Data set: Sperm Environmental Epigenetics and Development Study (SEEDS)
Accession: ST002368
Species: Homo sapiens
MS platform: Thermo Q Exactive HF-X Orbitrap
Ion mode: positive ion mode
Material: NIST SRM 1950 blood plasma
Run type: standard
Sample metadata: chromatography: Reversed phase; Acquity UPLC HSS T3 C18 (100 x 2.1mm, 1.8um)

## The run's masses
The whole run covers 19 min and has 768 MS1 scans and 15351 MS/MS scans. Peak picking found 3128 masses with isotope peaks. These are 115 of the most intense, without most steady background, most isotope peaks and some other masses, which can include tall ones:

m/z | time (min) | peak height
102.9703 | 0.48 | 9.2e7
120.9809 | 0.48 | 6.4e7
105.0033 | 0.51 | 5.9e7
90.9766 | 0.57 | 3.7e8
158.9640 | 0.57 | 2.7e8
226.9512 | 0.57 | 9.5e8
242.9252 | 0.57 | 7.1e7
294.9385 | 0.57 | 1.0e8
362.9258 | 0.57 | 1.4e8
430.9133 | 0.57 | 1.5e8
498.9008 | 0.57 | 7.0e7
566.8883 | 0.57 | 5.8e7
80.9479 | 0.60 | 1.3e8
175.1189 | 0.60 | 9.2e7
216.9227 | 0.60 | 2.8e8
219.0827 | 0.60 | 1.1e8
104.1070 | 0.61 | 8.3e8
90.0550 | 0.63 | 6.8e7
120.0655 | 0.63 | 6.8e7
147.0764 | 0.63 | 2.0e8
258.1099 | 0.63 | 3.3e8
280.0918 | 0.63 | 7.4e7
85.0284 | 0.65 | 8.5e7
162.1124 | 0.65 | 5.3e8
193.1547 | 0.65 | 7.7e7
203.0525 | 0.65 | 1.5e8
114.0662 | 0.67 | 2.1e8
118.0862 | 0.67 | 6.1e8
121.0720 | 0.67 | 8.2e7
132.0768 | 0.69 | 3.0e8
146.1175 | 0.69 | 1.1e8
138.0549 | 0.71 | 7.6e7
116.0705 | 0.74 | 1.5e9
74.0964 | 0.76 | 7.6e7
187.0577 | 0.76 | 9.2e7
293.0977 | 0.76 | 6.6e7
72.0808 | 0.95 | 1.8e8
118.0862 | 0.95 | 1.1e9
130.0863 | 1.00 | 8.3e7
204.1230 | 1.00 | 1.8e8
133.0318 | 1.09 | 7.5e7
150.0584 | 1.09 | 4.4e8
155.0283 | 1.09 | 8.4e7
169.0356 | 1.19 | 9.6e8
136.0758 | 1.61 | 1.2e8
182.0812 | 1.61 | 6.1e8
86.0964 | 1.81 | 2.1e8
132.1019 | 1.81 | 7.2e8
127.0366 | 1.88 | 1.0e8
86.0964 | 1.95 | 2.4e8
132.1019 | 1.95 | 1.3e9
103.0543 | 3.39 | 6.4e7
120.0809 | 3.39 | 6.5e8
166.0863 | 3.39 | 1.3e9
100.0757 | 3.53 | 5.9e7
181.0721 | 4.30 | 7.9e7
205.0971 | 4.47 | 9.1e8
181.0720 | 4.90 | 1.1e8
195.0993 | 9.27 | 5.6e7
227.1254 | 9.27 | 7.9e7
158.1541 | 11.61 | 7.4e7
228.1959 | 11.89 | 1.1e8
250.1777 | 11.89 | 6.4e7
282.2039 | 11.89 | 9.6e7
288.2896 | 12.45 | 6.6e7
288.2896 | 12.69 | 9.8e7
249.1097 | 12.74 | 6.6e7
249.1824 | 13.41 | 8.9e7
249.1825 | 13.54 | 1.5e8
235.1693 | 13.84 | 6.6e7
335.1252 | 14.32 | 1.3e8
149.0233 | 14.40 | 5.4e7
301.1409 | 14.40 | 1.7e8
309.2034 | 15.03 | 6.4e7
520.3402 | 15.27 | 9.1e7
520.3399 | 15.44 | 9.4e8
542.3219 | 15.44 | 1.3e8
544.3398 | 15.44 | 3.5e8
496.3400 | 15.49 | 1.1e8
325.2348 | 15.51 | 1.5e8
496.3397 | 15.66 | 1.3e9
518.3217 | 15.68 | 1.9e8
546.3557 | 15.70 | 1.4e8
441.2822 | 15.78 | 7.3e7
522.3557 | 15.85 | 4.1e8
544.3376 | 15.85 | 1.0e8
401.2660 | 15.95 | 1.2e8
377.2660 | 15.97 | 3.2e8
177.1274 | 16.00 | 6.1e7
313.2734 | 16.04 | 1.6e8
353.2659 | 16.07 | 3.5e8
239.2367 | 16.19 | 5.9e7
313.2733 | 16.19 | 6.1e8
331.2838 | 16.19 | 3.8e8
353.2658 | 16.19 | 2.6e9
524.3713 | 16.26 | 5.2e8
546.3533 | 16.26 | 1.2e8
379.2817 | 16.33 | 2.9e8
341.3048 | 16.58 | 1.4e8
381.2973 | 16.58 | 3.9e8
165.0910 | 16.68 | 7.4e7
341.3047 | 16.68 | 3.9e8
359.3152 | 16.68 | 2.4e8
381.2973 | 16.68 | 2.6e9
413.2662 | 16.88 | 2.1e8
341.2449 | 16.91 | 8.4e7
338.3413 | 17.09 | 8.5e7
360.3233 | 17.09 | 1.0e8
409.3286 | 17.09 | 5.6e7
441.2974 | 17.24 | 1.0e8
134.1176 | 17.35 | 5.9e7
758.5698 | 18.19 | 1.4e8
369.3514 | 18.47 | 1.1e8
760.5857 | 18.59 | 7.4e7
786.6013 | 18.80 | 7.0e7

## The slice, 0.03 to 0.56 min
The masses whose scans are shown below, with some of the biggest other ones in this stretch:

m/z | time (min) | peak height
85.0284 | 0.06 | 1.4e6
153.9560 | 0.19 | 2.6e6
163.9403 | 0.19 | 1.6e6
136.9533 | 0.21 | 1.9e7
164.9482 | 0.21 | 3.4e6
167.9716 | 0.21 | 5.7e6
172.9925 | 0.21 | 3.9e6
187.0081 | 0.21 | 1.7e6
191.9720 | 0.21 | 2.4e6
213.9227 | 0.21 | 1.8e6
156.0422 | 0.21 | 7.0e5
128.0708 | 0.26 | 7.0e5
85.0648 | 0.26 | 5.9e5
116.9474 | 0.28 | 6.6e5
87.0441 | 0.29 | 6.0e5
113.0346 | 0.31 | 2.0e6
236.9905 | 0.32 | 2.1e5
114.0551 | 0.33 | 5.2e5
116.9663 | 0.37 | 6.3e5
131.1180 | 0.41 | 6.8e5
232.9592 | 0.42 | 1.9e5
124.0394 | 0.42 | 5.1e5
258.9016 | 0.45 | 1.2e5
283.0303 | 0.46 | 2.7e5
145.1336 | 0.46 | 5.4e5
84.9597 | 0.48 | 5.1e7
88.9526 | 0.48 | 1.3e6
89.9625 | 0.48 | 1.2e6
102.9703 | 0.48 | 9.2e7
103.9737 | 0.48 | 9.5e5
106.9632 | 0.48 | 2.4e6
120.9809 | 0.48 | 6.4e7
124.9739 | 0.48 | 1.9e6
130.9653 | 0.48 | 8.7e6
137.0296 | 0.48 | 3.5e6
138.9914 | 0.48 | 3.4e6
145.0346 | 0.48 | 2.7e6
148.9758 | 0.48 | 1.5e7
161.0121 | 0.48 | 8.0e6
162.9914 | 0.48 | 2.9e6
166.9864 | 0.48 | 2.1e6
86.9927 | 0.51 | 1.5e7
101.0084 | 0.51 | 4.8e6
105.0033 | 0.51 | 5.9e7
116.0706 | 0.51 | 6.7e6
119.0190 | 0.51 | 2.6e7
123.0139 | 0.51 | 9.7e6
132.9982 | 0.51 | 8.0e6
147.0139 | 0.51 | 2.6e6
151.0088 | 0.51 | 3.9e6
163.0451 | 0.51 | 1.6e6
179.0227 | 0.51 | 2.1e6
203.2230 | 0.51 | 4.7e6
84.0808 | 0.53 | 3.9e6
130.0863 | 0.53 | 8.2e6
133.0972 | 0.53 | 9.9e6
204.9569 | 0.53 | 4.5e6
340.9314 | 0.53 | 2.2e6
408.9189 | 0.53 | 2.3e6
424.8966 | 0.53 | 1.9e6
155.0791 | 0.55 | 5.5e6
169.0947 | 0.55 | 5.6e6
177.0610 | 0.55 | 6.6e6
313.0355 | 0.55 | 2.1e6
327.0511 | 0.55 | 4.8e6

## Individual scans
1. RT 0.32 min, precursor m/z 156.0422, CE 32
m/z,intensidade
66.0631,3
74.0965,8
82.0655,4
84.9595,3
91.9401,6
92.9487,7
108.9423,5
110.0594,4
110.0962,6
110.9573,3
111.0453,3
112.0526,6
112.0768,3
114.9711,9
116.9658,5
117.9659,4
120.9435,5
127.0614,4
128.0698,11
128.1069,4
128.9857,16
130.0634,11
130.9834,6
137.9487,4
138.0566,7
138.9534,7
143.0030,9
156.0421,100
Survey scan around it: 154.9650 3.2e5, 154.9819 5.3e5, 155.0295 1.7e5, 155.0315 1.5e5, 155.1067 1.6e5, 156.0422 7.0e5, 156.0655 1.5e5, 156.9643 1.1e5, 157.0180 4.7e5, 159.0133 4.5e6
Mass differences fit CO2 to 112.0526.

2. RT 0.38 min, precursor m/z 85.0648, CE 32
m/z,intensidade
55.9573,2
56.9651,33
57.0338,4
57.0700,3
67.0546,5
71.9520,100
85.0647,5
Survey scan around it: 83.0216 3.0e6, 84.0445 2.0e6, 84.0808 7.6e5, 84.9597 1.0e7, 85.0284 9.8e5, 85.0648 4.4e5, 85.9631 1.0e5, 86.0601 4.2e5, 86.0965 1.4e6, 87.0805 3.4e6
Tentative composition C5H9O+. The call may need more than this one scan. The spectrum may be mixed.

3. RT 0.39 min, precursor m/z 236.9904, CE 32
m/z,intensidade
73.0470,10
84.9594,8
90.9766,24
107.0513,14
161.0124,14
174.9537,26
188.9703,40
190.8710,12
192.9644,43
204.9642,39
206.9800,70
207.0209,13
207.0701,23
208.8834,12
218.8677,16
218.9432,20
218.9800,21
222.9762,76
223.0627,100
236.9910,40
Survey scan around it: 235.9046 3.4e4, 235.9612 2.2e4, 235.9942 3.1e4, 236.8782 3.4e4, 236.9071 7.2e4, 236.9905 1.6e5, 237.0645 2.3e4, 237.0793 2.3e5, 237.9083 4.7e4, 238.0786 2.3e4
Likely inorganic or metal-containing ion. The spectrum may be mixed.

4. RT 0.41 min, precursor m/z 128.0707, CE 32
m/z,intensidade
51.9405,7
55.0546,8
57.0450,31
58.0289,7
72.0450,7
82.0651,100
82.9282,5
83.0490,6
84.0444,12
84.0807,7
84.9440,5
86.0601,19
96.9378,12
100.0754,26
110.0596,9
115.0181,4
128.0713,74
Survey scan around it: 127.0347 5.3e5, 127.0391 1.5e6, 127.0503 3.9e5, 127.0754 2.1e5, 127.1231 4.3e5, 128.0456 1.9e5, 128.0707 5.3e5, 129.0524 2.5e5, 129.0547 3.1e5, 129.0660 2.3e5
Ion formula C6H10NO2+; adduct and structure open.
Candidates, with the chance of each:
  2,3,4,5-tetrahydropyridine-2-carboxylic acid, O=C(O)C1CCCC=N1 as [M+H]+: 0.12
  O=C(O)C1CCC(O)CN1 as [M+H-H2O]+: 0.06
  Allysine, NC(CCCC=O)C(=O)O as [M+H-H2O]+: 0.04
  not listed: 0.78
Peaks:
  55.0546 = C4H7+ loss of C2H3NO2
  58.0289 = C2H4NO+ loss of C4H6O
  72.0450 = C3H6NO+ loss of C3H4O
  82.0651 = C5H8N+ loss of CH2O2
  83.0490 = C5H7O+ loss of CH3NO
  84.0444 = C4H6NO+ loss of C2H4O
  84.0807 = C5H10N+ loss of CO2
  86.0601 = C4H8NO+ loss of C2H2O
  100.0754 = C5H10NO+ loss of CO
  110.0596 = C6H8NO+ loss of H2O
  128.0713 = C6H10NO2+ (precursor)

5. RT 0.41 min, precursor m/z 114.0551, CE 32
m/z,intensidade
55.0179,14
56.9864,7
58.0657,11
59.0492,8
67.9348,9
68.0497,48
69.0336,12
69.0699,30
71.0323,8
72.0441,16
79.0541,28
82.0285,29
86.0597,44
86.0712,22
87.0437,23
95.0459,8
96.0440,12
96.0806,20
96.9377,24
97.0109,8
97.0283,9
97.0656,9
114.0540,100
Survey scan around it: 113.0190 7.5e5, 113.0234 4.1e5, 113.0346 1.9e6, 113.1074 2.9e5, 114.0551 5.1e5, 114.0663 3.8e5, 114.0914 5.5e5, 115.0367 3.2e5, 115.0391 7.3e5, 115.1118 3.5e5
Likely formula C5H7NO2 ([M+H]+, ion C5H8NO2+).
Candidates for C5H7NO2 [M+H]+, with the chance of each:
  N-Methylsuccinimide, CN1C(=O)CCC1=O: 0.11
  not listed: 0.89
Peaks:
  55.0179 = C3H3O+ loss of C2H5NO
  58.0657 = C3H8N+ loss of C2O2
  59.0492 = C3H7O+ loss of C2HNO
  68.0497 = C4H6N+ loss of CH2O2
  69.0336 = C4H5O+ loss of CH3NO
  72.0441 = C3H6NO+ loss of C2H2O
  82.0285 = C4H4NO+ loss of CH4O
  86.0597 = C4H8NO+ loss of CO
  87.0437 = C4H7O2+ loss of HCN
  96.0440 = C5H6NO+ loss of H2O
  97.0283 = C5H5O2+ loss of NH3
  114.0540 = C5H8NO2+ (precursor)

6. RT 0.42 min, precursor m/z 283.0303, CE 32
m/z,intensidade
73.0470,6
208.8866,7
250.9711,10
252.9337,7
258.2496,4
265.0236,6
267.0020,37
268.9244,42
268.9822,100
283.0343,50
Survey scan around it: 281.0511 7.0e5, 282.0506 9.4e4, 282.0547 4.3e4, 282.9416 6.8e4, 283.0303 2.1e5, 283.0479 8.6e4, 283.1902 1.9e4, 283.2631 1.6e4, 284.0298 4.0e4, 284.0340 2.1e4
Likely inorganic or metal-containing ion.

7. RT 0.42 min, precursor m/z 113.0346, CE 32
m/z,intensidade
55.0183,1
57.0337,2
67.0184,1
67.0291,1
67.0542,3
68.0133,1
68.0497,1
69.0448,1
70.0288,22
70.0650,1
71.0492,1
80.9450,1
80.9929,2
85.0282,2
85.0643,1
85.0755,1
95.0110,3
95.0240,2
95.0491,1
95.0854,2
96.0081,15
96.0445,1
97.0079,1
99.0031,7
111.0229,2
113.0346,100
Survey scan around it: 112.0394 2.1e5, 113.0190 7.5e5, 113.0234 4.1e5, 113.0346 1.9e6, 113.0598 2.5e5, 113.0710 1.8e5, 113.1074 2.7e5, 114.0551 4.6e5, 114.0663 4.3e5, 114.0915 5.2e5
Likely formula C4H4N2O2 ([M+H]+, ion C4H5N2O2+).
Candidates for C4H4N2O2 [M+H]+, with the chance of each:
  Uracil, O=c1cc[nH]c(=O)[nH]1: 0.36
  not listed: 0.64
Peaks:
  57.0337 = C3H5O+ loss of CN2O
  67.0291 = C3H3N2+ loss of CH2O2
  68.0133 = C3H2NO+ loss of CH3NO
  69.0448 = C3H5N2+ loss of CO2
  70.0288 = C3H4NO+ loss of HNCO
  95.0240 = C4H3N2O+ loss of H2O
  96.0081 = C4H2NO2+ loss of NH3
  113.0346 = C4H5N2O2+ (precursor)

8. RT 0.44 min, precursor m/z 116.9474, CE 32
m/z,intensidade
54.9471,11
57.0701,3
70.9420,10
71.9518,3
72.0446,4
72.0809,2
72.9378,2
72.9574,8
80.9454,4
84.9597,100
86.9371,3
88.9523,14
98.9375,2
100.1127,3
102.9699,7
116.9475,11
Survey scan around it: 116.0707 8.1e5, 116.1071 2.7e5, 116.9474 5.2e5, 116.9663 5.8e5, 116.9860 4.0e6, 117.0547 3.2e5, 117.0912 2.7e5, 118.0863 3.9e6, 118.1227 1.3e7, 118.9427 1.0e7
Likely inorganic or metal-containing ion. The spectrum may be mixed.

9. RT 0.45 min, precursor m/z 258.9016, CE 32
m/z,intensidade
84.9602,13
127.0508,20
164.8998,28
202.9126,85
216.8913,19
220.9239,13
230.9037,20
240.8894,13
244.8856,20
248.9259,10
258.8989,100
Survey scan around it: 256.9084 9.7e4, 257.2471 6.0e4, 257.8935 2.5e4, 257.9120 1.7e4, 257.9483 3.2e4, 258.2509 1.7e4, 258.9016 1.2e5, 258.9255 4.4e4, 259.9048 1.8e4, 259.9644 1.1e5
Likely inorganic or metal-containing ion.

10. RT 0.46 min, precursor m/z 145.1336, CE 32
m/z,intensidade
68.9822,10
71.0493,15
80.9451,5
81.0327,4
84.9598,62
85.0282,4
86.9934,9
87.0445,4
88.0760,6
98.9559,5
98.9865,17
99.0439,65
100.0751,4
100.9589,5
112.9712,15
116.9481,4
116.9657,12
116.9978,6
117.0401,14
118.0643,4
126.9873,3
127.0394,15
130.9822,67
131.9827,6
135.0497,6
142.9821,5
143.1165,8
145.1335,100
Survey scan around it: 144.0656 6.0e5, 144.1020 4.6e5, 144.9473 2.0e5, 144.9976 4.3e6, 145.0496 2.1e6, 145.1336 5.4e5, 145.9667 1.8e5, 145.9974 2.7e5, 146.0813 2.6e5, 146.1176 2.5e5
Tentative composition C7H17N2O+. Much of the strong signal is not assigned to this ion. The spectrum may be mixed.

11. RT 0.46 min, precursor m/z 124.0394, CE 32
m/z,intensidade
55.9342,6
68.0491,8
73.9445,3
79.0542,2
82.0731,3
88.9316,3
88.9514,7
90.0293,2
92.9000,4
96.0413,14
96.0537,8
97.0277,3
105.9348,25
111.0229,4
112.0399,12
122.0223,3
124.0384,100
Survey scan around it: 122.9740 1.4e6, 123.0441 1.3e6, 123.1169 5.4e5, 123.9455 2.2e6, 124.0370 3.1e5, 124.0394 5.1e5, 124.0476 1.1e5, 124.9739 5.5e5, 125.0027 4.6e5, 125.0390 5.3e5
Tentative composition C6H6NO2+. The call may need more than this one scan. The spectrum may be mixed.

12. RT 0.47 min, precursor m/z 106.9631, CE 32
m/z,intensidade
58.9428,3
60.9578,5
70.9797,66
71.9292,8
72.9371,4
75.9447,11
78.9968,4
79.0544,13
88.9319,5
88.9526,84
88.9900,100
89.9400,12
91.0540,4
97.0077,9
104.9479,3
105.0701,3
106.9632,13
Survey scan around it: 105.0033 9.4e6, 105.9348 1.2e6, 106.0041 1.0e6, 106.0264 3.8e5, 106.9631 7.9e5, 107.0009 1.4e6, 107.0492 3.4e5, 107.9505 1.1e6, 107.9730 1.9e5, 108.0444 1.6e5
Likely inorganic or metal-containing ion. This scan alone may not settle the call. The spectrum may be mixed.

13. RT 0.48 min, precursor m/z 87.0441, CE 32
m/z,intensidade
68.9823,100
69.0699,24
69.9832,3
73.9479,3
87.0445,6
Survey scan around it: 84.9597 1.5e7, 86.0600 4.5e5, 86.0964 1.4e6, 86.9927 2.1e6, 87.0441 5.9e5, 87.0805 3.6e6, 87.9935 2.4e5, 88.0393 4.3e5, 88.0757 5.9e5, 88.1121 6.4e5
Ion formula C4H7O2+; adduct and structure open. May be an in-source fragment. Much of the strong signal is not assigned to this ion. The spectrum may be mixed.

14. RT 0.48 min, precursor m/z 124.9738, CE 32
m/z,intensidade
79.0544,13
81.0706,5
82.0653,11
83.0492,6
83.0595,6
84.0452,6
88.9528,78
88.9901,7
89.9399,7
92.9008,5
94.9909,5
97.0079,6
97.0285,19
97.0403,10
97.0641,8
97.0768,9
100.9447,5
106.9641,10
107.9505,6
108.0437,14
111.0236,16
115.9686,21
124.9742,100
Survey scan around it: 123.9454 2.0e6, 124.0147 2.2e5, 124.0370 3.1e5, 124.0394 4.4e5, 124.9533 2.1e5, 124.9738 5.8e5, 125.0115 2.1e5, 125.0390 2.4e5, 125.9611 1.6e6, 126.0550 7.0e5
Mass differences fit 2 H2O to 88.9528. The spectrum may be mixed.

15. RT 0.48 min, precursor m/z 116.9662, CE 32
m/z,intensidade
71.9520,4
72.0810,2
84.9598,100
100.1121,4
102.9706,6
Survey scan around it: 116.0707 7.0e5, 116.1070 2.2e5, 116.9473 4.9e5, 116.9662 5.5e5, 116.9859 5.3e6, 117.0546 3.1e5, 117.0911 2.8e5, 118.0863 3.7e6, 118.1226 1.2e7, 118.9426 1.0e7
Likely inorganic or metal-containing ion. The spectrum may be mixed.

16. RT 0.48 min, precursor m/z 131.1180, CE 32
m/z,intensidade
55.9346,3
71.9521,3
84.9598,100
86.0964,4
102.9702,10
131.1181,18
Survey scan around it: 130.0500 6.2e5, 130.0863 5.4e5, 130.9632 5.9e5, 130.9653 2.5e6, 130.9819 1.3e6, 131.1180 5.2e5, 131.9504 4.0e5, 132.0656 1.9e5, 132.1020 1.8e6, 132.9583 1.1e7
Likely inorganic or metal-containing ion. The spectrum may be mixed.

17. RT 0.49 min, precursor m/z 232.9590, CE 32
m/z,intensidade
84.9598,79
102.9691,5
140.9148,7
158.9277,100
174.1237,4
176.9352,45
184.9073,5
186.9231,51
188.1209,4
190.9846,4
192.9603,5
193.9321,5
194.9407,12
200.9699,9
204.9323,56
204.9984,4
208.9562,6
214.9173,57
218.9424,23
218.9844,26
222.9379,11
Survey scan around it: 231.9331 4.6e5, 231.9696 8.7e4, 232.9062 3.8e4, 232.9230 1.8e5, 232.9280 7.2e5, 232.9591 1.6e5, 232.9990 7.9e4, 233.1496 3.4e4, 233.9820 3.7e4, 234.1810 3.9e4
Likely inorganic or metal-containing ion. The spectrum may be mixed.

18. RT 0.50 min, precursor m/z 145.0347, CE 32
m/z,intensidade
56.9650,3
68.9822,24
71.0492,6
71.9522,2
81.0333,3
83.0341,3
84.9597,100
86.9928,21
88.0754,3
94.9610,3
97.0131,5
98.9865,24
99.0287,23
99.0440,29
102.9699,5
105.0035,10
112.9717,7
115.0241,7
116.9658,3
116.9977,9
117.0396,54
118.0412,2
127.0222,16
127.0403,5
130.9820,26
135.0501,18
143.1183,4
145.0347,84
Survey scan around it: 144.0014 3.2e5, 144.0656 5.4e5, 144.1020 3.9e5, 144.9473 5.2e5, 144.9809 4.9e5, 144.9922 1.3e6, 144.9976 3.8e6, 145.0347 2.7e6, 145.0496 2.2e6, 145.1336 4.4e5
Mass differences fit CO to 117.0396. The spectrum may be mixed.

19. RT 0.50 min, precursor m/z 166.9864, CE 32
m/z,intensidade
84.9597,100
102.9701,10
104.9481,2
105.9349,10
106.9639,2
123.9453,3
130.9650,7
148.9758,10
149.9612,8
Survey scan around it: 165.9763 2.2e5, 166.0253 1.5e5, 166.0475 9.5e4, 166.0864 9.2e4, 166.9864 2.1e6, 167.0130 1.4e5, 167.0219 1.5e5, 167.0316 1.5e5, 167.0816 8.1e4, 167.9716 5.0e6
Likely inorganic or metal-containing ion.

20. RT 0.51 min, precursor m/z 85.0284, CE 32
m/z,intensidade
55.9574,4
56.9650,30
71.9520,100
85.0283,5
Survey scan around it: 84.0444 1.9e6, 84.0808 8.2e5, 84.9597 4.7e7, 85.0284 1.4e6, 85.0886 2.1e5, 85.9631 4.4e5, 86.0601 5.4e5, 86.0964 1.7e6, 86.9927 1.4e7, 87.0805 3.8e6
Ion formula C4H5O2+; adduct and structure open. Another ion of the same compound would help confirm this. The spectrum may be mixed.

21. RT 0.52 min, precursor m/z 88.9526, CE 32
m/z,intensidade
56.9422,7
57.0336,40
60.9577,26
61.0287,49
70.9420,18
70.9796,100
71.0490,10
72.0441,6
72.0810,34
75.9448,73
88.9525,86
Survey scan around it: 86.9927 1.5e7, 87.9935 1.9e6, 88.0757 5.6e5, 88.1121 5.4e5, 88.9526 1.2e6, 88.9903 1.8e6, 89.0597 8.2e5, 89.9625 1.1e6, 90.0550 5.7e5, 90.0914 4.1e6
Likely inorganic or metal-containing ion. The spectrum may be mixed.

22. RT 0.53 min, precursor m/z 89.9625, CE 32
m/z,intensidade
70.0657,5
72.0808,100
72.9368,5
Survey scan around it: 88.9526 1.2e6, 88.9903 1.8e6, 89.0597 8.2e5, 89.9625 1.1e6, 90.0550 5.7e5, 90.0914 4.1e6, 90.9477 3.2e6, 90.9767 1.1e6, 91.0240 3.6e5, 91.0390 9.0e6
Unassigned. The spectrum may be mixed.

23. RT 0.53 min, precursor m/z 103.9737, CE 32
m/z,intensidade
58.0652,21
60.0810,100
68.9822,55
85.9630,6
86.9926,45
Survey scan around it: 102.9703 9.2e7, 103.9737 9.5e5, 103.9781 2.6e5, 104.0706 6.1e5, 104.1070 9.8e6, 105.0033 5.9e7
No annotation. The spectrum may be mixed.

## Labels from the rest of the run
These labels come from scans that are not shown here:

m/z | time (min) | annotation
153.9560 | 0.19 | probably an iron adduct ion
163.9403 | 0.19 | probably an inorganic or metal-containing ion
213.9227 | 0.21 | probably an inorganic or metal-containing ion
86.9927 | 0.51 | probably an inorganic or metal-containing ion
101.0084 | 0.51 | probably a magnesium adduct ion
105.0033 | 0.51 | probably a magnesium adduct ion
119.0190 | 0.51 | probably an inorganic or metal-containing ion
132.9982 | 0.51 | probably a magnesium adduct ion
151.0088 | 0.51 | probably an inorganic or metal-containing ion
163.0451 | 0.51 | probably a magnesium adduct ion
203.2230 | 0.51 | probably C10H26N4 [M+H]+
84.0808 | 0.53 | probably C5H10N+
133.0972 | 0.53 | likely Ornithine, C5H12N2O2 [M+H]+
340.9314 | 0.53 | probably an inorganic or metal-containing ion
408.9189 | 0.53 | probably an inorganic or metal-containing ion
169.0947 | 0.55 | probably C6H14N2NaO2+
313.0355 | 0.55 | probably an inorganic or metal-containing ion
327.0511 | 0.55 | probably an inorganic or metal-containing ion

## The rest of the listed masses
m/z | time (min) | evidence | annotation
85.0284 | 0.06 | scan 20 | probably C4H5O2+ (the spectrum may be mixed)
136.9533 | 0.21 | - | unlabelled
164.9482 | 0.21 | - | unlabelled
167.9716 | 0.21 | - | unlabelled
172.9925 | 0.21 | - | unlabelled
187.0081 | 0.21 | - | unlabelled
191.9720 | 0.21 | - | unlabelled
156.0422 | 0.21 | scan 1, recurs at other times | unlabelled (perhaps background, or a peak's tail)
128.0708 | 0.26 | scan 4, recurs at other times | C6H10NO2+ (perhaps background, or a peak's tail)
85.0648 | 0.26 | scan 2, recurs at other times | tentatively C5H9O+ (the spectrum may be mixed) (perhaps background, or a peak's tail)
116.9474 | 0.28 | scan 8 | probably an inorganic or metal-containing ion
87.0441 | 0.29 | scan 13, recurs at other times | probably C4H7O2+ (the spectrum may be mixed) (perhaps background, or a peak's tail)
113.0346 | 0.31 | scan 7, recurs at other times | probably C4H4N2O2 [M+H]+ (perhaps background, or a peak's tail)
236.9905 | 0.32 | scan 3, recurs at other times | probably an inorganic or metal-containing ion (perhaps background, or a peak's tail)
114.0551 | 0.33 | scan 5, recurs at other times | probably C5H7NO2 [M+H]+ (perhaps background, or a peak's tail)
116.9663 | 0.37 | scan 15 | probably an inorganic or metal-containing ion
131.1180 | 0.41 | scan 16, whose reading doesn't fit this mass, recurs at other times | unlabelled (perhaps background, or a peak's tail)
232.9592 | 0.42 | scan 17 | probably an inorganic or metal-containing ion
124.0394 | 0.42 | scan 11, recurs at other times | tentatively C6H6NO2+ (the spectrum may be mixed) (perhaps background, or a peak's tail)
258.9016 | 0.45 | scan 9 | probably an inorganic or metal-containing ion
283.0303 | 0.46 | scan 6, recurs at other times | probably an inorganic or metal-containing ion (perhaps background, or a peak's tail)
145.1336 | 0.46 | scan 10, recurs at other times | tentatively C7H17N2O+ (the spectrum may be mixed) (perhaps background, or a peak's tail)
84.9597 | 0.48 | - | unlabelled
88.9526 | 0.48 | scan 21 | probably an inorganic or metal-containing ion
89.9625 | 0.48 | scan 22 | unlabelled
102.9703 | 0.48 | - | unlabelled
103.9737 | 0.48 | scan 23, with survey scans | probably an isotope peak of 102.9703
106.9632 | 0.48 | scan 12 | probably an inorganic or metal-containing ion
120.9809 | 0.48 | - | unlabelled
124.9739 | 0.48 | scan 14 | unlabelled
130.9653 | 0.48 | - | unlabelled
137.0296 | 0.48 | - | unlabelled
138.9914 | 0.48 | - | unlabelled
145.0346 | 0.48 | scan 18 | unlabelled
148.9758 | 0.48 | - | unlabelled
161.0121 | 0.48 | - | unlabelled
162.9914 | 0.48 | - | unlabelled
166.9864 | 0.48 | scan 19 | probably an inorganic or metal-containing ion
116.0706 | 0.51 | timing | probably [M+H-NH3]+ of the molecule that gives 133.0972 (likely Ornithine)
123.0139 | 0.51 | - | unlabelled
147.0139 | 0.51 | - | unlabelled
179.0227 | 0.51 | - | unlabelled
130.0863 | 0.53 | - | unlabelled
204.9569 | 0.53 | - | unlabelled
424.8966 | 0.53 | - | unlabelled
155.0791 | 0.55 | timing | probably [M+Na]+ of the molecule that gives 133.0972 (likely Ornithine)
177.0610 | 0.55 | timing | probably [M+2Na-H]+ of the molecule that gives 133.0972 (likely Ornithine)

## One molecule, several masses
- At 0.53 min, 4 masses probably come from one molecule, likely Ornithine (C5H12N2O2): 133.0972 [M+H]+, 155.0791 [M+Na]+, 177.0610 [M+2Na-H]+ and 116.0706 [M+H-NH3]+.